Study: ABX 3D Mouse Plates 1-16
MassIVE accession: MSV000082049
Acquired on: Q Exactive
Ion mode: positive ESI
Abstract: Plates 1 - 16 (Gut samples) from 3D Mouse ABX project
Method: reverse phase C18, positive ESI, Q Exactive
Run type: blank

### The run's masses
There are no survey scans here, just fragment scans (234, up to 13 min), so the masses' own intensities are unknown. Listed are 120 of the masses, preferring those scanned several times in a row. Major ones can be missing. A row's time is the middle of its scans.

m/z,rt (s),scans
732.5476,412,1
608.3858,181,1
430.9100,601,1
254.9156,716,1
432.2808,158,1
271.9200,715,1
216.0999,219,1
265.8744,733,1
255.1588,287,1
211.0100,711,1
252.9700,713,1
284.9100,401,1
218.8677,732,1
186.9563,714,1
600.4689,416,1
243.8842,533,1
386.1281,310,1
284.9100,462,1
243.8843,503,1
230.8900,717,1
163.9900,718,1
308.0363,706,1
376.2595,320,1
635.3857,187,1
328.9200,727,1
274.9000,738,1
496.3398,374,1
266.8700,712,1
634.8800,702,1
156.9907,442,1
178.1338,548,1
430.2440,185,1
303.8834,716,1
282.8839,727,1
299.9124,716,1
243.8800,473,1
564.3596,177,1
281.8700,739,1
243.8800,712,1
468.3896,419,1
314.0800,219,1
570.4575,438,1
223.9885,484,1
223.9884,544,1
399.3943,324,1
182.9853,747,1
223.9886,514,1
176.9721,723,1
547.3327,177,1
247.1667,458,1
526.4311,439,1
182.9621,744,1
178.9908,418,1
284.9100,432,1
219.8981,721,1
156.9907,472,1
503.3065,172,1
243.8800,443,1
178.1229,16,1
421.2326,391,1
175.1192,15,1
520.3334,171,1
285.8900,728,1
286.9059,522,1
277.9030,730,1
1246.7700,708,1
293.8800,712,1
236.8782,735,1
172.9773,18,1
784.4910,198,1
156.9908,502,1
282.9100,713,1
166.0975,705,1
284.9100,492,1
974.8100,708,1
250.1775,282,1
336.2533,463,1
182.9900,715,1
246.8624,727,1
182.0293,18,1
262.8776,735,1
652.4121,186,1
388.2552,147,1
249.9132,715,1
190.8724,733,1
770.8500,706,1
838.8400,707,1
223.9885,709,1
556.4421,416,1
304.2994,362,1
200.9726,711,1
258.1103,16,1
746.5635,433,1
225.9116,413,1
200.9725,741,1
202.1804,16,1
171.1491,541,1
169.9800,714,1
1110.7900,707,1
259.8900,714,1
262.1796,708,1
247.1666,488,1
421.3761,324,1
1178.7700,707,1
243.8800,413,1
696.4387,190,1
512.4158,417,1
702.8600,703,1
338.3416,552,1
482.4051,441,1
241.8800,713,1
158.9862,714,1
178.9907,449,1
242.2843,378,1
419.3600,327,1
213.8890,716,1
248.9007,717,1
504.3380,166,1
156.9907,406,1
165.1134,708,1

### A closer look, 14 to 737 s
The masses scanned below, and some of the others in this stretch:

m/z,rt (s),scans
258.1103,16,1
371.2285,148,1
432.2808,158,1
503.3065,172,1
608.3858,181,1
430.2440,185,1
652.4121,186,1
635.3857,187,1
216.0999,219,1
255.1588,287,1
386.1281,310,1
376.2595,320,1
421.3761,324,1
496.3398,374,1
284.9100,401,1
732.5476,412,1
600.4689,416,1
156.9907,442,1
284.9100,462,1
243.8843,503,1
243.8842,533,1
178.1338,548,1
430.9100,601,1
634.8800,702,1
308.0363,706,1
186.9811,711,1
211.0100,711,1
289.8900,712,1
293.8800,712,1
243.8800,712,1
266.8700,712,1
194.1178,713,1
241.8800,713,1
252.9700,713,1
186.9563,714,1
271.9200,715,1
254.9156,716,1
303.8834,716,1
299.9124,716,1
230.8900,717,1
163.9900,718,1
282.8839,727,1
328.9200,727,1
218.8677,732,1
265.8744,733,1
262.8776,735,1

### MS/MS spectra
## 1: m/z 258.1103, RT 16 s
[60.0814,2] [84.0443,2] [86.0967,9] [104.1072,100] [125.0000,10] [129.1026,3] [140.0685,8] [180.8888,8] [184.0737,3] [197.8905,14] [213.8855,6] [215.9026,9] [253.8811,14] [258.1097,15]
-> Ion formula C8H21NO6P+; adduct and structure open. Estimated probability 0.99.
Peak formulas, by exact mass:
86.0967 = C5H12N+
104.1072 = C5H14NO+
125.0000 = C2H6O4P+
258.1097 = C8H21NO6P+ (precursor)

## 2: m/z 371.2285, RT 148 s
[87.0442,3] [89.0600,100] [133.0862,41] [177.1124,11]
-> [M+H]+ of C16H34O9: Octaethylene glycol, OCCOCCOCCOCCOCCOCCOCCOCCO, or an isomer much like it. Estimated probability 0.93.
Chance of each structure for C16H34O9 [M+H]+:
Octaethylene glycol, OCCOCCOCCOCCOCCOCCOCCOCCO (0.46)
something else (0.54)
Peak formulas, by exact mass:
89.0600 = C4H9O2+
133.0862 = C6H13O3+
177.1124 = C8H17O4+

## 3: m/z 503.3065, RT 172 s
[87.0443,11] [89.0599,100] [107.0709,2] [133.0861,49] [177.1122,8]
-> Level 2: undecaethylene glycol | C22H46O12 | [M+H]+ | OCCOCCOCCOCCOCCOCCOCCOCCOCCOCCOCCO.
Peak formulas, by exact mass:
87.0443 = C4H7O2+
89.0599 = C4H9O2+
107.0709 = C4H11O3+
133.0861 = C6H13O3+
177.1122 = C8H17O4+

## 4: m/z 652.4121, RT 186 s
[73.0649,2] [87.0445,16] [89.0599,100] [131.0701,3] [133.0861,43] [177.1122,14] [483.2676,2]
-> Formula C28H58O15, ion [M+NH4]+. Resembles HO-PEG14-OH (OCCOCCOCCOCCOCCOCCOCCOCCOCCOCCOCCOCCOCCOCCO) but not peak for peak; possibly an isomer.
Peak formulas, by exact mass:
73.0649 = C4H9O+
87.0445 = C4H7O2+
89.0599 = C4H9O2+
131.0701 = C6H11O3+
133.0861 = C6H13O3+
177.1122 = C8H17O4+

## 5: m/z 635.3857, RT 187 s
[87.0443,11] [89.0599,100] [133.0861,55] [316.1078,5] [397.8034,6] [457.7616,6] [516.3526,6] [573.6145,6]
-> Comes out with scan 4, and together they fit one molecule, C28H58O15, as [M+NH4]+ there and [M+H]+ here. [M+H]+ of C28H58O15, probably HO-PEG14-OH, OCCOCCOCCOCCOCCOCCOCCOCCOCCOCCOCCOCCOCCOCCO. Estimated probability 0.81. Likely class: Organooxygen compounds.
Chance of each structure for C28H58O15 [M+H]+:
HO-PEG14-OH, OCCOCCOCCOCCOCCOCCOCCOCCOCCOCCOCCOCCOCCOCCO (0.81)
something else (0.19)
Peak formulas, by exact mass:
87.0443 = C4H7O2+
89.0599 = C4H9O2+
133.0861 = C6H13O3+

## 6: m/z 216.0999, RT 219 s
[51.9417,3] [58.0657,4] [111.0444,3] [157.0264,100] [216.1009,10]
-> Ion formula probably C11H15NNaO2+. Estimated probability 0.85.
Peak formulas, by exact mass:
157.0264 = C8H6NaO2+ (C3H9N lost)
216.1009 = C11H15NNaO2+ (precursor)

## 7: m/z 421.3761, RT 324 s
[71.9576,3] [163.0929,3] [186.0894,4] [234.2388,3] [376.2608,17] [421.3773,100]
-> Ion formula C24H50N2NaO2+; adduct and structure open. Another ion of the same compound would help confirm this.

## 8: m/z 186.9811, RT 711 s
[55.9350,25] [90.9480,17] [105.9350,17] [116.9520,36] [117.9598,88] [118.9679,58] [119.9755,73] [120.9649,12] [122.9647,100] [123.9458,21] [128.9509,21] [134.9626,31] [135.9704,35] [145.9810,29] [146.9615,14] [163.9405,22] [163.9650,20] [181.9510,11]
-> Likely inorganic or metal-containing ion. Estimated probability 0.80.

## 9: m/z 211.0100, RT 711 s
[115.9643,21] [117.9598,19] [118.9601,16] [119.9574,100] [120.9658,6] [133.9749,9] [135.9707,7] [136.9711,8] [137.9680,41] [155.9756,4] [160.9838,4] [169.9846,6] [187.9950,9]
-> Likely inorganic or metal-containing ion. Estimated probability 0.80.

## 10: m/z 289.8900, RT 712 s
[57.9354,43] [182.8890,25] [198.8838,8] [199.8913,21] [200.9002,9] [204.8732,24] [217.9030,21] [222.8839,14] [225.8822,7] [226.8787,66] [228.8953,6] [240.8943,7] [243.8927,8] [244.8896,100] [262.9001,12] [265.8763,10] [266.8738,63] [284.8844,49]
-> Likely inorganic or metal-containing ion. Estimated probability 0.80.

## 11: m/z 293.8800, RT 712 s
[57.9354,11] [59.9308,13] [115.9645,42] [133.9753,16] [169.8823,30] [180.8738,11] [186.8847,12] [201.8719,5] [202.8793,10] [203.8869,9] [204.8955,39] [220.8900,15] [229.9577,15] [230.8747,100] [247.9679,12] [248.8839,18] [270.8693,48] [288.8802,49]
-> Likely inorganic or metal-containing ion. Estimated probability 0.80.

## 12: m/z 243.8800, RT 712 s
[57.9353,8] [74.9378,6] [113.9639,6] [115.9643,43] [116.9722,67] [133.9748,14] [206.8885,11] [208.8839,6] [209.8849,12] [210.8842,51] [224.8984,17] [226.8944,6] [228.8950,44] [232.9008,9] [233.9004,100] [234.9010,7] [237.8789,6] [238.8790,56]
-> Likely inorganic or metal-containing ion. Estimated probability 0.80.

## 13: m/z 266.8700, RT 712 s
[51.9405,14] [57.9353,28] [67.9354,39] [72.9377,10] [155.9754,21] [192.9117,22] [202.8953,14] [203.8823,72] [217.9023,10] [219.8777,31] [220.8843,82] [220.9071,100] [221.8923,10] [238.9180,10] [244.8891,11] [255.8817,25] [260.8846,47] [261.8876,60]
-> Likely inorganic or metal-containing ion. Estimated probability 0.80.

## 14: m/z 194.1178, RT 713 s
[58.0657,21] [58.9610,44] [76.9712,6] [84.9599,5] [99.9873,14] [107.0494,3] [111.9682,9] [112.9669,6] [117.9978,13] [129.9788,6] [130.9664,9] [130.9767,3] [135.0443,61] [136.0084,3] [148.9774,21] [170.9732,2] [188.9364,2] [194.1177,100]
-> Ion formula C11H16NO2+; adduct and structure open.

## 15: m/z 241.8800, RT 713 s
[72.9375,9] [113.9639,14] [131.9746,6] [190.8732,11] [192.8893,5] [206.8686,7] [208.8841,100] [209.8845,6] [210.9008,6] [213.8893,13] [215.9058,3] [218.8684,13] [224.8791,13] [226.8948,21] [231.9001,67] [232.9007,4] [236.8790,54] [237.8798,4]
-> Likely inorganic or metal-containing ion. Estimated probability 0.80.

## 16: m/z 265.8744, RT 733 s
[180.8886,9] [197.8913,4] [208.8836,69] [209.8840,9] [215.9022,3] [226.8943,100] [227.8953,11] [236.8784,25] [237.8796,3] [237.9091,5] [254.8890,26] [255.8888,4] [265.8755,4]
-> Likely inorganic or metal-containing ion. Estimated probability 0.80.

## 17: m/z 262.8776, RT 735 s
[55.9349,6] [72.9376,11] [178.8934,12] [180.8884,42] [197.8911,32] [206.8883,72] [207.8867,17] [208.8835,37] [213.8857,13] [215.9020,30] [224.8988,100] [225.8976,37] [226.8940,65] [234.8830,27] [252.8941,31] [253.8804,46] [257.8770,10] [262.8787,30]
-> Likely inorganic or metal-containing ion. Estimated probability 0.80.

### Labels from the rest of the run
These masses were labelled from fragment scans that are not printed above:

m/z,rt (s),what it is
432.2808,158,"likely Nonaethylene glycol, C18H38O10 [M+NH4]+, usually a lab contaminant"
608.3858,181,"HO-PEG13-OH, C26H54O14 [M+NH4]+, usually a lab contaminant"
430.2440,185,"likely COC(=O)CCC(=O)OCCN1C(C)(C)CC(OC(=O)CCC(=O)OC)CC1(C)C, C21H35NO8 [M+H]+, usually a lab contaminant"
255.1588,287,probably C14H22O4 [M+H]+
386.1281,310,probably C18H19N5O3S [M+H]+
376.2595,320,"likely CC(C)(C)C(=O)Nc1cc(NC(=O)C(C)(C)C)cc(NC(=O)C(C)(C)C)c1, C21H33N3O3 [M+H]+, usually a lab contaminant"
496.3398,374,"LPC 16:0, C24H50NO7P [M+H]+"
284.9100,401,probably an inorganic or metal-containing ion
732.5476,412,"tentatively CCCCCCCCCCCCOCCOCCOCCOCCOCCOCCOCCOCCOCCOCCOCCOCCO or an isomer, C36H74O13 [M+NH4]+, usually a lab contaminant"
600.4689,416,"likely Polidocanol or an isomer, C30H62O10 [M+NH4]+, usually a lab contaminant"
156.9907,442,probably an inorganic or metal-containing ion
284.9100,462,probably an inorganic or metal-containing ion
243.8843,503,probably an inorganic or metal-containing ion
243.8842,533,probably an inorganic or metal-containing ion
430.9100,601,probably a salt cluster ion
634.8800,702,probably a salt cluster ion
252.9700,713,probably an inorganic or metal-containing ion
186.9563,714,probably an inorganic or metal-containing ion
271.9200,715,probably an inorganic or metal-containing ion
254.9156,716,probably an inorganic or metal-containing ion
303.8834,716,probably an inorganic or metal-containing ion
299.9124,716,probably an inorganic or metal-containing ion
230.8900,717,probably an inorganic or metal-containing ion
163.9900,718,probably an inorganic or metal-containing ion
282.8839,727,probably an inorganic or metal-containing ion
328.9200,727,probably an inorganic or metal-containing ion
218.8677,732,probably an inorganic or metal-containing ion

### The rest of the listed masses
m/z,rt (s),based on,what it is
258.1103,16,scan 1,C8H21NO6P+
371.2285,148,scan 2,"Octaethylene glycol or an isomer, C16H34O9 [M+H]+, usually a lab contaminant"
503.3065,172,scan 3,"putatively undecaethylene glycol, C22H46O12 [M+H]+, usually a lab contaminant"
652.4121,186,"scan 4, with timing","probably [M+NH4]+ of the molecule that gives 635.3857 (likely HO-PEG14-OH), usually a lab contaminant"
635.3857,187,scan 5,"likely HO-PEG14-OH, C28H58O15 [M+H]+, usually a lab contaminant"
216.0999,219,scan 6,tentatively C11H15NNaO2+
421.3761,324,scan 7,probably C24H50N2NaO2+
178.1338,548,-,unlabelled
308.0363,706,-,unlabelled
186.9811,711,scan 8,probably an inorganic or metal-containing ion
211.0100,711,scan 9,probably an inorganic or metal-containing ion
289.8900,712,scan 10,probably an inorganic or metal-containing ion
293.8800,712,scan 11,probably an inorganic or metal-containing ion
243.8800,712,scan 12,probably an inorganic or metal-containing ion
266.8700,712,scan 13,probably an inorganic or metal-containing ion
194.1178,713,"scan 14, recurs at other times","probably C11H16NO2+ (perhaps background, or a peak's tail)"
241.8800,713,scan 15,probably an inorganic or metal-containing ion
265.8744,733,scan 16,probably an inorganic or metal-containing ion
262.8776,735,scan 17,probably an inorganic or metal-containing ion

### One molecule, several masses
- At 187 s, 2 masses probably come from one molecule, likely HO-PEG14-OH (C28H58O15), usually a lab contaminant: 635.3857 [M+H]+ and 652.4121 [M+NH4]+.